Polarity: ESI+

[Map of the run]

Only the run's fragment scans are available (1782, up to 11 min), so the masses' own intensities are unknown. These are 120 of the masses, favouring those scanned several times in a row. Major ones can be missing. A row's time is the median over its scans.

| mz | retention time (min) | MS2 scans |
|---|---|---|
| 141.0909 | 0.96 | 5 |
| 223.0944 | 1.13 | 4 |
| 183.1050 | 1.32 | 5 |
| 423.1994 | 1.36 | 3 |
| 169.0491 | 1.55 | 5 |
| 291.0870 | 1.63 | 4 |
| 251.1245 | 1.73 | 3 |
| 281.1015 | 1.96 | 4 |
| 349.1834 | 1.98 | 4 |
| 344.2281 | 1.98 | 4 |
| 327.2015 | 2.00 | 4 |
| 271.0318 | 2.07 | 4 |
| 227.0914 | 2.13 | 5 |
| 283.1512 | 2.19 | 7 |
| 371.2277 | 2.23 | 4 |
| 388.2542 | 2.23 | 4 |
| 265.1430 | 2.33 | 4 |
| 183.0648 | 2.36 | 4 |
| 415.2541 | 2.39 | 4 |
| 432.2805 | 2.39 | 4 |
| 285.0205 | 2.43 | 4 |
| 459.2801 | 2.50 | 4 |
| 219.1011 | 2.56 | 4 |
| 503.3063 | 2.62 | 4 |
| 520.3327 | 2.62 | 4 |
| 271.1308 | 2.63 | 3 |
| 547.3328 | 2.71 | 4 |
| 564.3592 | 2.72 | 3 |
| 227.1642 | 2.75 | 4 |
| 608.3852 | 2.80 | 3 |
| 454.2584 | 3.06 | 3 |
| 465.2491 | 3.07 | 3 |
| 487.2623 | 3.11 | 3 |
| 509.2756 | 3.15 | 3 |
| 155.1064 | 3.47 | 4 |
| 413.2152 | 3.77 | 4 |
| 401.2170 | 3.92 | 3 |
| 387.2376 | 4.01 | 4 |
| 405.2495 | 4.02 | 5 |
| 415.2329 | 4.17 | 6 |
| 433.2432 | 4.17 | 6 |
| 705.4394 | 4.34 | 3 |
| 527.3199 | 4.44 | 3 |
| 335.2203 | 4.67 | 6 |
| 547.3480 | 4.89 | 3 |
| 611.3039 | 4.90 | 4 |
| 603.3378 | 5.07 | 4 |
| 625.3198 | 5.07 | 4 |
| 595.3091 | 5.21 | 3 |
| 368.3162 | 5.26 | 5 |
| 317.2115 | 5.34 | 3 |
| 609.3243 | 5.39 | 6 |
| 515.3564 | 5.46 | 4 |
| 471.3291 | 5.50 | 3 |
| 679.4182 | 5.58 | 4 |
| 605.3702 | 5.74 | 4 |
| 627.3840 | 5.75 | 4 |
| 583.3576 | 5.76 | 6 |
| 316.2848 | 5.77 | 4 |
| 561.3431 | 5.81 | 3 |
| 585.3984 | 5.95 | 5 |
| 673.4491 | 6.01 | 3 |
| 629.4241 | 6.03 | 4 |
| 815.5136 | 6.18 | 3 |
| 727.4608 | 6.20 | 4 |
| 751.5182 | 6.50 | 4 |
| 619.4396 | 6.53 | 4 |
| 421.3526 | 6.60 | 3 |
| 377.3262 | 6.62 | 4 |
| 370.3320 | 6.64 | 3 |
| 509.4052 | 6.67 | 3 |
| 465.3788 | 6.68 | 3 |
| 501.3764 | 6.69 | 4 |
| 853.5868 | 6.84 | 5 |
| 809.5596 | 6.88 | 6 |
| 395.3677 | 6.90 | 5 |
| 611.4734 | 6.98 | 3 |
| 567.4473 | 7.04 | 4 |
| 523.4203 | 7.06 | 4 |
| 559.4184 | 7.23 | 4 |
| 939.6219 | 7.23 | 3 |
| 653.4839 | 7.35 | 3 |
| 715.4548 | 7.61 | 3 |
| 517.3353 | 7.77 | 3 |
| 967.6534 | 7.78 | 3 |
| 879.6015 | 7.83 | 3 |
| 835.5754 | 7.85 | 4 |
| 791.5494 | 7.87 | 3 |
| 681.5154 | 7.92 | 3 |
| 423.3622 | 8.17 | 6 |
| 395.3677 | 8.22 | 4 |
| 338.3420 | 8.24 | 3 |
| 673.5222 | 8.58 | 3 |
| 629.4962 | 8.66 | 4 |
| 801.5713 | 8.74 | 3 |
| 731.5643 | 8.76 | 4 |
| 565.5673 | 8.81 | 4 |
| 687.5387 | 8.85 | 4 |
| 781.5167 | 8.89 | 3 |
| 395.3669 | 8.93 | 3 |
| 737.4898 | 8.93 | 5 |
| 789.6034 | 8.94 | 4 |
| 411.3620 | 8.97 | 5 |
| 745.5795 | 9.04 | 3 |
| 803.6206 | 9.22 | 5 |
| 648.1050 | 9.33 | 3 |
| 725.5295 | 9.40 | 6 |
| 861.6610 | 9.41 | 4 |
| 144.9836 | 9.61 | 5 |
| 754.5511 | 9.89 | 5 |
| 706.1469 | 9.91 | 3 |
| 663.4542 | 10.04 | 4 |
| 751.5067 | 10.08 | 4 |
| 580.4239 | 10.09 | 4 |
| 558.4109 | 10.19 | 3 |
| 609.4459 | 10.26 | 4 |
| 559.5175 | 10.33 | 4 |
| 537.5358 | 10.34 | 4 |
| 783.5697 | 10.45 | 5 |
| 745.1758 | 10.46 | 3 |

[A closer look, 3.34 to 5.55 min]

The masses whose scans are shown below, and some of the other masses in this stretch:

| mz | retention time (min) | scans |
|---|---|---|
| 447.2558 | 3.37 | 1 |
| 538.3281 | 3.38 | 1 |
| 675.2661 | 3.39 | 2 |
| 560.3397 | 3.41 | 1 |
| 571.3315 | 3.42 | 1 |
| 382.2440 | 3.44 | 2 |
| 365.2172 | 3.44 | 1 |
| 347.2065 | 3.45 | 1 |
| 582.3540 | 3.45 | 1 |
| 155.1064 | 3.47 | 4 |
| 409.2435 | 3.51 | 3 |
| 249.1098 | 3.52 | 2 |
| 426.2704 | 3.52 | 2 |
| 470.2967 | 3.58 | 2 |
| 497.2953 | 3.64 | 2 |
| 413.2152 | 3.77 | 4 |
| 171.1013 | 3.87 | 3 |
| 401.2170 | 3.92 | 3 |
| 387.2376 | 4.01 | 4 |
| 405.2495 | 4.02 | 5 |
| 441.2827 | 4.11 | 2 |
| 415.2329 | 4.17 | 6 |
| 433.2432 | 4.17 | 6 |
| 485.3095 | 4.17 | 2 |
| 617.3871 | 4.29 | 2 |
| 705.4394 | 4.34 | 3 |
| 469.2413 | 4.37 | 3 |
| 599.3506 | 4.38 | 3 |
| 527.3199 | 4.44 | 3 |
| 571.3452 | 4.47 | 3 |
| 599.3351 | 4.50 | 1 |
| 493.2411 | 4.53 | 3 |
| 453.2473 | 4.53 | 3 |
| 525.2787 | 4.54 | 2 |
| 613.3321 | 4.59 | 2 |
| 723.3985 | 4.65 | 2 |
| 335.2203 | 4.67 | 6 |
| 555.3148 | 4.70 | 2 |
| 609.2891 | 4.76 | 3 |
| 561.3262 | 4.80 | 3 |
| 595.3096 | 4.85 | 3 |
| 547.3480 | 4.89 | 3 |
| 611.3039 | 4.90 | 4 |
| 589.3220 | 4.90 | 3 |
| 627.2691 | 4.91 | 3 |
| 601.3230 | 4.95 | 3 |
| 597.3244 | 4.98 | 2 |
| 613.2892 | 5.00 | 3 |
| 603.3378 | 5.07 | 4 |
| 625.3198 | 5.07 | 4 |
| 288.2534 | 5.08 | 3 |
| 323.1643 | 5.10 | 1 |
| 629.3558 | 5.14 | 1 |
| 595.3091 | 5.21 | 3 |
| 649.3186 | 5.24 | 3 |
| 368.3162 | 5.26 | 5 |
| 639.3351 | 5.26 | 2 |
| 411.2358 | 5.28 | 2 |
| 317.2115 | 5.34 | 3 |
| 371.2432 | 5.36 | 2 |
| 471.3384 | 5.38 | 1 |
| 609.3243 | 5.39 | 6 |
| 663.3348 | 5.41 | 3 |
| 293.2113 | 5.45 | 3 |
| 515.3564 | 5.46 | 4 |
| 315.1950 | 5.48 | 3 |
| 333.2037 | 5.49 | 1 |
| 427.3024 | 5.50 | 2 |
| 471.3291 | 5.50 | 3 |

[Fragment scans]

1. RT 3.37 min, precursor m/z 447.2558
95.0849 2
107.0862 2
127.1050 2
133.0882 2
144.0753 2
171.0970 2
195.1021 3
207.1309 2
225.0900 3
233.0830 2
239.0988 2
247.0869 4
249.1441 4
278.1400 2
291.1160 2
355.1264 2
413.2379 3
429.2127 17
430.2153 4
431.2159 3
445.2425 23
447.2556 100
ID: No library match. No formula scored well. Fragments with one fitting formula: 95.0849 C7H11+.

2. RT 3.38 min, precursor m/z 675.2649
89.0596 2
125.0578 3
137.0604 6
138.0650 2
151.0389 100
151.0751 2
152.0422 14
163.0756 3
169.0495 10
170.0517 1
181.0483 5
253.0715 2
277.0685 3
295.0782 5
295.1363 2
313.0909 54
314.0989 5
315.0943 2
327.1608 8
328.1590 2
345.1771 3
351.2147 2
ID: Tentatively COc1cc(CC(CO)C(CO)Cc2ccc(OC3OC(COC(=O)c4ccc(O)c(OC)c4)C(O)C(O)C3O)c(OC)c2)ccc1O or a related isomer (C34H42O14, [M+H]+). Confidence 0.52. Likely class: Lignan glycosides.
Annotated peaks: 313.0909 = C14H17O8+ | 169.0495 = C8H9O4+ | 151.0389 = C8H7O3+ | 137.0604 = C8H9O2+
Chance of each structure for C34H42O14 [M+H]+: COc1cc(CC(CO)C(CO)Cc2ccc(OC3OC(COC(=O)c4ccc(O)c(OC)c4)C(O)C(O)C3O)c(OC)c2)ccc1O, p=41% | not listed, p=59%

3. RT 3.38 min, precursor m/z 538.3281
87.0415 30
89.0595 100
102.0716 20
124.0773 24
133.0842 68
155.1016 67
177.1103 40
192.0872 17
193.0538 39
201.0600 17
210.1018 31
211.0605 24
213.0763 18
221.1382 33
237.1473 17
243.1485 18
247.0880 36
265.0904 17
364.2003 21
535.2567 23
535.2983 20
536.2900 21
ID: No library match. No formula scored well. Fragments with one fitting formula: 89.0595 C4H9O2+.

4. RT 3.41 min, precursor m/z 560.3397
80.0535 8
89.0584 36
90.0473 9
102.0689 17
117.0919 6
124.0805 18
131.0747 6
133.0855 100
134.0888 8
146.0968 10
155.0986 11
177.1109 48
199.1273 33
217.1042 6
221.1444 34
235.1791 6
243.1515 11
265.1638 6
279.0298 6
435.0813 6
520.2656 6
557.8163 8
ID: Best ion formula, uncertain: C28H50NO10+. This scan alone may not settle the call.

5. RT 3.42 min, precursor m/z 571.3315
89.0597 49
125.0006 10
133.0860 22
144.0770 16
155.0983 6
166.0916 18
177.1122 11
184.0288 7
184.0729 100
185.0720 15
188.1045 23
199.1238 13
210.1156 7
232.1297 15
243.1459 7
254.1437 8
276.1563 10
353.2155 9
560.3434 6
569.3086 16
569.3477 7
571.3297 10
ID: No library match. No formula scored well. Fragments with one fitting formula: 133.0860 C6H13O3+, 89.0597 C4H9O2+.

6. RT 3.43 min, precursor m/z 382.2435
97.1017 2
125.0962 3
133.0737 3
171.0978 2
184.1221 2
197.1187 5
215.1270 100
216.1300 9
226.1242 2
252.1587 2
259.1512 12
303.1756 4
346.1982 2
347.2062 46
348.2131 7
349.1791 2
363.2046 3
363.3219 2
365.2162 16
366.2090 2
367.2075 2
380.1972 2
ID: C17H36NO8+; most likely C17H32O8 as [M+NH4]+. No structure assigned. Much of the strong signal is not assigned to this ion.

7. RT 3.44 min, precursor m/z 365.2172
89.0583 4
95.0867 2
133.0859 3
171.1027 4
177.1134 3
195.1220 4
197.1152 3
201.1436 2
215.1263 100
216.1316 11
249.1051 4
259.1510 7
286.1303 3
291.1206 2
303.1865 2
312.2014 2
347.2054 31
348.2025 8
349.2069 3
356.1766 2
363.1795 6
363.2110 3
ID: Comes out with scan 6, and together they fit one molecule, C17H32O8, as [M+NH4]+ there and [M+H]+ here. That would make the ion C17H33O8+.

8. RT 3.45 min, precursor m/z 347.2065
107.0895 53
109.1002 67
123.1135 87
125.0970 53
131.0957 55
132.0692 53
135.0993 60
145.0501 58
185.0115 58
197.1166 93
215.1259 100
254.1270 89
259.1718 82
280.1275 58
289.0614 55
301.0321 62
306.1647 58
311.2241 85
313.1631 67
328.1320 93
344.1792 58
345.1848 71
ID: Best ion formula, uncertain: C17H31O7+. This ion alone may not settle the call. Much of the strong signal is not assigned to this ion.

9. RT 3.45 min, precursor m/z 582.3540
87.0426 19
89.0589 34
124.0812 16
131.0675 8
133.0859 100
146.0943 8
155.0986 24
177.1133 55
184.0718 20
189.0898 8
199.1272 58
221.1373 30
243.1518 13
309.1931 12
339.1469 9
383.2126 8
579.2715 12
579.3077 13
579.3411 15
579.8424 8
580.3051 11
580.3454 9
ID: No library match. No formula scored well. Fragments with one fitting formula: 133.0859 C6H13O3+, 89.0589 C4H9O2+.

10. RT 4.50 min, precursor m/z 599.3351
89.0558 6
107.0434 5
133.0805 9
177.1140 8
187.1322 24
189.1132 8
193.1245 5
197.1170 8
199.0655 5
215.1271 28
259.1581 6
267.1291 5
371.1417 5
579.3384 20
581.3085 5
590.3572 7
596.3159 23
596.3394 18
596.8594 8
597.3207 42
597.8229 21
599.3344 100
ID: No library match. No formula scored well.

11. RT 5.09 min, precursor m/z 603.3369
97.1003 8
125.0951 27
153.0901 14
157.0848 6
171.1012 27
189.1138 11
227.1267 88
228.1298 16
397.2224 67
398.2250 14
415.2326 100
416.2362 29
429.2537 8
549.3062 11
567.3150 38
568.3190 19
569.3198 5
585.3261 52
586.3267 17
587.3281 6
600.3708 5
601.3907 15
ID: Best ion formula, uncertain: C30H51O12+.
Annotated peaks: 585.3261 = C30H49O11+ (loss of H2O) | 567.3150 = C30H47O10+ (loss of 2 H2O) | 549.3062 = C30H45O9+ (loss of 3 H2O) | 415.2326 = C21H35O8+ (loss of C9H16O4) | 397.2224 = C21H33O7+ | 227.1267 = C12H19O4+ | 171.1012 = C9H15O3+ | 157.0848 = C8H13O3+ | 153.0901 = C9H13O2+ | 125.0951 = C8H13O+ | 97.1003 = C7H13+

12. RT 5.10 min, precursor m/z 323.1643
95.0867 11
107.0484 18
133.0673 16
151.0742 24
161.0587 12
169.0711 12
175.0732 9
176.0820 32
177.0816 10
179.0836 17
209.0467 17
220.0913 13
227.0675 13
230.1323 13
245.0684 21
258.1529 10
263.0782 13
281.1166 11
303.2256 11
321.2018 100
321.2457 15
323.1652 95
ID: Best ion formula, uncertain: C21H23O3+. This scan alone may not settle the call.

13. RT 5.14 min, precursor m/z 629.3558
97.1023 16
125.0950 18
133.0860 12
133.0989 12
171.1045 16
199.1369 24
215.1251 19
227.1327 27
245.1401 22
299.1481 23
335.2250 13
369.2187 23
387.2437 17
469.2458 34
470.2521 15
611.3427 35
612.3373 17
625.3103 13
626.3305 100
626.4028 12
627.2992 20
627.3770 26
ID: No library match. No formula scored well. Mass differences fit H2O to 611.3427. Fragments with one fitting formula: 133.0860 C6H13O3+.

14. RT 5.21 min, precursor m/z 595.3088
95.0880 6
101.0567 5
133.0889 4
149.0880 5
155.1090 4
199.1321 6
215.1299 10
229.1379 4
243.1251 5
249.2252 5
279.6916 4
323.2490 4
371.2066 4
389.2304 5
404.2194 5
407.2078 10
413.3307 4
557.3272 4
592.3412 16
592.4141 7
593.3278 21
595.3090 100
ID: Best ion formula, uncertain: C30H44N4NaO7+. This ion alone may not settle the call.

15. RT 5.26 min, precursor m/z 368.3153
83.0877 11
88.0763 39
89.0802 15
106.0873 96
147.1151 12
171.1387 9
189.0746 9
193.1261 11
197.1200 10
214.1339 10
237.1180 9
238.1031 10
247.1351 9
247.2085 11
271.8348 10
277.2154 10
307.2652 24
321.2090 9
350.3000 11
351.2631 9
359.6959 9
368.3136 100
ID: Best ion formula, uncertain: C22H42NO3+.

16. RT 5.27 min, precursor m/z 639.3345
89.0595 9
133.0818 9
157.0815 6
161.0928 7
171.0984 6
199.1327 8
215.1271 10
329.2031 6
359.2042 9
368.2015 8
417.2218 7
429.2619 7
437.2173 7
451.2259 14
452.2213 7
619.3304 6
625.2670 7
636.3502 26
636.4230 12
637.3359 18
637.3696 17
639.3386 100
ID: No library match. No formula scored well. Fragments with one fitting formula: 89.0595 C4H9O2+.

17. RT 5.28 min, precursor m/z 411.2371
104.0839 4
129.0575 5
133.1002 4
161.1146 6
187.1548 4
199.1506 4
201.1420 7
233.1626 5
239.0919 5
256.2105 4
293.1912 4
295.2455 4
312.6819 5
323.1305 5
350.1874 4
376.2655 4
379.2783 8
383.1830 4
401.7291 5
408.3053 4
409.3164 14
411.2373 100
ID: Best ion formula, uncertain: C22H35O7+. This scan alone may not settle the call.

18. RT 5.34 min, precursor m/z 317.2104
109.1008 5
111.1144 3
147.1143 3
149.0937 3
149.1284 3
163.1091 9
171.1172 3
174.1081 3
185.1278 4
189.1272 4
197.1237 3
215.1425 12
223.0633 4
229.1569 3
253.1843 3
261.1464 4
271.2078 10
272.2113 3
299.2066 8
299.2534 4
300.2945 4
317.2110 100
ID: Best ion formula, uncertain: C20H29O3+.

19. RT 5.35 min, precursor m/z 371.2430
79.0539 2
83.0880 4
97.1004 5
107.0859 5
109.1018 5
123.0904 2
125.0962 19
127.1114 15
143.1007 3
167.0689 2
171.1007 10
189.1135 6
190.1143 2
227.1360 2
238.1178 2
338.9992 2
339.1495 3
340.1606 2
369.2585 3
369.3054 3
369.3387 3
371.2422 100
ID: Best ion formula, uncertain: C20H35O6+. This scan alone may not settle the call. Confidence 0.81.
Annotated peaks: 371.2422 = C20H35O6+ (precursor) | 171.1007 = C9H15O3+ | 127.1114 = C8H15O+ | 125.0962 = C8H13O+ | 109.1018 = C8H13+ | 107.0859 = C8H11+ | 97.1004 = C7H13+ | 79.0539 = C6H7+

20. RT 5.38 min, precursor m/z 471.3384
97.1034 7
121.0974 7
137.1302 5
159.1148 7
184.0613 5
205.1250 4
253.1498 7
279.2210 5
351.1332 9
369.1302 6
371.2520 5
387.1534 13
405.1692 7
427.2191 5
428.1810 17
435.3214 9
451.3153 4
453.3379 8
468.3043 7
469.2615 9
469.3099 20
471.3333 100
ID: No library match. No formula scored well. Fragments with one fitting formula: 121.0974 C4H13N2O2+.

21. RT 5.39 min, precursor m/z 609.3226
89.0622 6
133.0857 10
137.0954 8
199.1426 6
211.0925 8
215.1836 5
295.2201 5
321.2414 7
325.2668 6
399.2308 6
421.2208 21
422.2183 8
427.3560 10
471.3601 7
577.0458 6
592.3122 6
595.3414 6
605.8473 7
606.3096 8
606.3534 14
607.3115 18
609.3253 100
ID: Best ion formula, uncertain: C30H50NaO11+. This ion alone may not settle the call.

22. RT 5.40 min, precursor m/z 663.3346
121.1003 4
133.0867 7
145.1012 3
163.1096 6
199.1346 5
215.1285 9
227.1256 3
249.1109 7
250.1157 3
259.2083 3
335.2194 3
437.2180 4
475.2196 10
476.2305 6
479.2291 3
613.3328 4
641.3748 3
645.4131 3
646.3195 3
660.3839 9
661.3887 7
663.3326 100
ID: Best ion formula, uncertain: C33H52NaO12+. This scan alone may not settle the call.

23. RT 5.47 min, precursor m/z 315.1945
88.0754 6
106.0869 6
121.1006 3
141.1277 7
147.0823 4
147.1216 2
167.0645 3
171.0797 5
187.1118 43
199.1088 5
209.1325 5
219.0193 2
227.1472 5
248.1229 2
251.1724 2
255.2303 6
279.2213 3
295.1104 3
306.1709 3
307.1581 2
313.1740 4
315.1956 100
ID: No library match. No formula scored well. Fragments with one fitting formula: 141.1277 C9H17O+, 121.1006 C9H13+, 106.0869 C4H12NO2+, 88.0754 C4H10NO+.

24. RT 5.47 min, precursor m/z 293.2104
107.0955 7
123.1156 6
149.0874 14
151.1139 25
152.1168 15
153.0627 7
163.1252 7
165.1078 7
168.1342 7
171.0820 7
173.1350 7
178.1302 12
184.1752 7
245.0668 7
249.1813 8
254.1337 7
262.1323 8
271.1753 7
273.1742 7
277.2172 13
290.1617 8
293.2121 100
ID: The ion is C18H29O3+. This scan alone may not settle the call.

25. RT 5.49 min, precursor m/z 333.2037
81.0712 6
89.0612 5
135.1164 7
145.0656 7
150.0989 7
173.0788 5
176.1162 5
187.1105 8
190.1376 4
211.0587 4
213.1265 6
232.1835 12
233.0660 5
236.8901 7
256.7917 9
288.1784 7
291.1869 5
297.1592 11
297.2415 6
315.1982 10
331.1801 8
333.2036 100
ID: The ion is C18H30NaO4+. This ion alone may not settle the call.

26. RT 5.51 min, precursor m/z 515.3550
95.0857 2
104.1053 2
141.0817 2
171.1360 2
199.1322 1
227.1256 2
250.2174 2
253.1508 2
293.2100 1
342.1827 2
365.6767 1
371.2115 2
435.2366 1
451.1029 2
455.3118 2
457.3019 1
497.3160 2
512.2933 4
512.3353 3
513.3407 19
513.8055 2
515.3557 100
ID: Best ion formula, uncertain: C28H51O8+. This scan alone may not settle the call.

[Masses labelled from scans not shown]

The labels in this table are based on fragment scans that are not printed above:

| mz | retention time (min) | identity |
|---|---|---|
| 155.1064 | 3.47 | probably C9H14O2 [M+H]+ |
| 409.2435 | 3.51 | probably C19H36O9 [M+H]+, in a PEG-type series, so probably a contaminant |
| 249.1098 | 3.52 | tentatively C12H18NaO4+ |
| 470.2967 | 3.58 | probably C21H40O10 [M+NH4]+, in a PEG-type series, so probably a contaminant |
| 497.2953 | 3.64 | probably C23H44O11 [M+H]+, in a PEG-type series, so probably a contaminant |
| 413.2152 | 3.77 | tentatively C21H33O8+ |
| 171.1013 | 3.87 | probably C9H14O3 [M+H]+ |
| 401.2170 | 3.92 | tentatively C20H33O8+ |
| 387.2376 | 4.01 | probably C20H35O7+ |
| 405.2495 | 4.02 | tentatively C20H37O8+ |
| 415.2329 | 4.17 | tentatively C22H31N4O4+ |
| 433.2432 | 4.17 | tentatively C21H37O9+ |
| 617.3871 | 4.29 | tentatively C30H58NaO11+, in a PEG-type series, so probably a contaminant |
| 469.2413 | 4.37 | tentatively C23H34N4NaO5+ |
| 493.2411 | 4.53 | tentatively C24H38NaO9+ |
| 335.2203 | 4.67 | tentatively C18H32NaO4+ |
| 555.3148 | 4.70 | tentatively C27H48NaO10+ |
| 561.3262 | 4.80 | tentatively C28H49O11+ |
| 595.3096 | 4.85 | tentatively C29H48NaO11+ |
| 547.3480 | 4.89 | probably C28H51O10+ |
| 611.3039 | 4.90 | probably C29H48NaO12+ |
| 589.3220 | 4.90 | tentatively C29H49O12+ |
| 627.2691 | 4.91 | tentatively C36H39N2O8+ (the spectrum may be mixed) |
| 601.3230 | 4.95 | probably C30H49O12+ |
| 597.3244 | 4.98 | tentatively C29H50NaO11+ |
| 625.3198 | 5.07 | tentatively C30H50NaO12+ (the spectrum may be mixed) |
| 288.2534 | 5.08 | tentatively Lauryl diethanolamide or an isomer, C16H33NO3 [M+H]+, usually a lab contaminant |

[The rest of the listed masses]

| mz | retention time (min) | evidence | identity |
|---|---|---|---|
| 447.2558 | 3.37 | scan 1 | no label |
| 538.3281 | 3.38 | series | likely a PEG-type polymer or detergent, in a series with steps of C2H4O |
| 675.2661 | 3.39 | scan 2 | tentatively COc1cc(CC(CO)C(CO)Cc2ccc(OC3OC(COC(=O)c4ccc(O)c(OC)c4)C(O)C(O)C3O)c(OC)c2)ccc1O or an isomer, C34H42O14 [M+H]+ |
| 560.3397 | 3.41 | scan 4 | tentatively C28H50NO10+ |
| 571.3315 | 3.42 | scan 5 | no label |
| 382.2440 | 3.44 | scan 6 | probably C17H32O8 [M+NH4]+ (the spectrum may be mixed), in a PEG-type series, so probably a contaminant |
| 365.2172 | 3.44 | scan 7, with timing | probably [M+H]+ of the molecule that gives 382.2440 (C17H32O8), in a PEG-type series, so probably a contaminant |
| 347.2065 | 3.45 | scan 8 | tentatively C17H31O7+ (the spectrum may be mixed), in a PEG-type series, so probably a contaminant |
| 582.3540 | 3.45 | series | likely a PEG-type polymer or detergent, in a series with steps of C2H4O |
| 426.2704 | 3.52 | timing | probably [M+NH4]+ of the molecule that gives 409.2435 (C19H36O9), in a PEG-type series, so probably a contaminant |
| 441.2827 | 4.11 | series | likely a PEG-type polymer or detergent, in a series with steps of C2H4O |
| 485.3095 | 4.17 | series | likely a PEG-type polymer or detergent, in a series with steps of C2H4O |
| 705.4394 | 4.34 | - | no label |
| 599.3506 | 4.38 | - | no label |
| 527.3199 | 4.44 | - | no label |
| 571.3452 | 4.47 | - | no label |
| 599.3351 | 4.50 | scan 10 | no label |
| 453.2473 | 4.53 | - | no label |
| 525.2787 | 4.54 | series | likely a PEG-type polymer or detergent, in a series with steps of C2H4O |
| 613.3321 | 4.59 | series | likely a PEG-type polymer or detergent, in a series with steps of C2H4O |
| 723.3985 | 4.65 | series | likely a PEG-type polymer or detergent, in a series with steps of C2H4O |
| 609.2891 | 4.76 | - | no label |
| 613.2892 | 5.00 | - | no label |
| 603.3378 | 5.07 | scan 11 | tentatively C30H51O12+ |
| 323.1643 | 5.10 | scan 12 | tentatively C21H23O3+ |
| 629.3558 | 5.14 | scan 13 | no label |
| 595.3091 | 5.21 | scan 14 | tentatively C30H44N4NaO7+ |
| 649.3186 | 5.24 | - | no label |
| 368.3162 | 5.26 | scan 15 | tentatively C22H42NO3+ |
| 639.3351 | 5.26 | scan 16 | no label |
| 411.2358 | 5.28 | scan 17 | tentatively C22H35O7+ |
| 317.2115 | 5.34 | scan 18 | tentatively C20H29O3+ |
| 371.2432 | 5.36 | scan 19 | tentatively C20H35O6+ |
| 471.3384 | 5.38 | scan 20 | no label |
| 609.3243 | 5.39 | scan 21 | tentatively C30H50NaO11+ |
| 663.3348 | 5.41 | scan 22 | tentatively C33H52NaO12+ |
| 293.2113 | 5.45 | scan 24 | probably C18H29O3+ |
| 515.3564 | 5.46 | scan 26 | tentatively C28H51O8+ |
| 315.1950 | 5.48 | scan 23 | no label |
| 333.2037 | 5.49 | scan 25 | probably C18H30NaO4+ |
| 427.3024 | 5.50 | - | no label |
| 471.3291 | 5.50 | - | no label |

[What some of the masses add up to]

- At 3.44 min, 2 masses probably come from one molecule, C17H32O8, in a PEG-type series, so probably a contaminant: 382.2440 [M+NH4]+ and 365.2172 [M+H]+.
- At 3.51 min, 2 masses probably come from one molecule, C19H36O9, in a PEG-type series, so probably a contaminant: 409.2435 [M+H]+ and 426.2704 [M+NH4]+.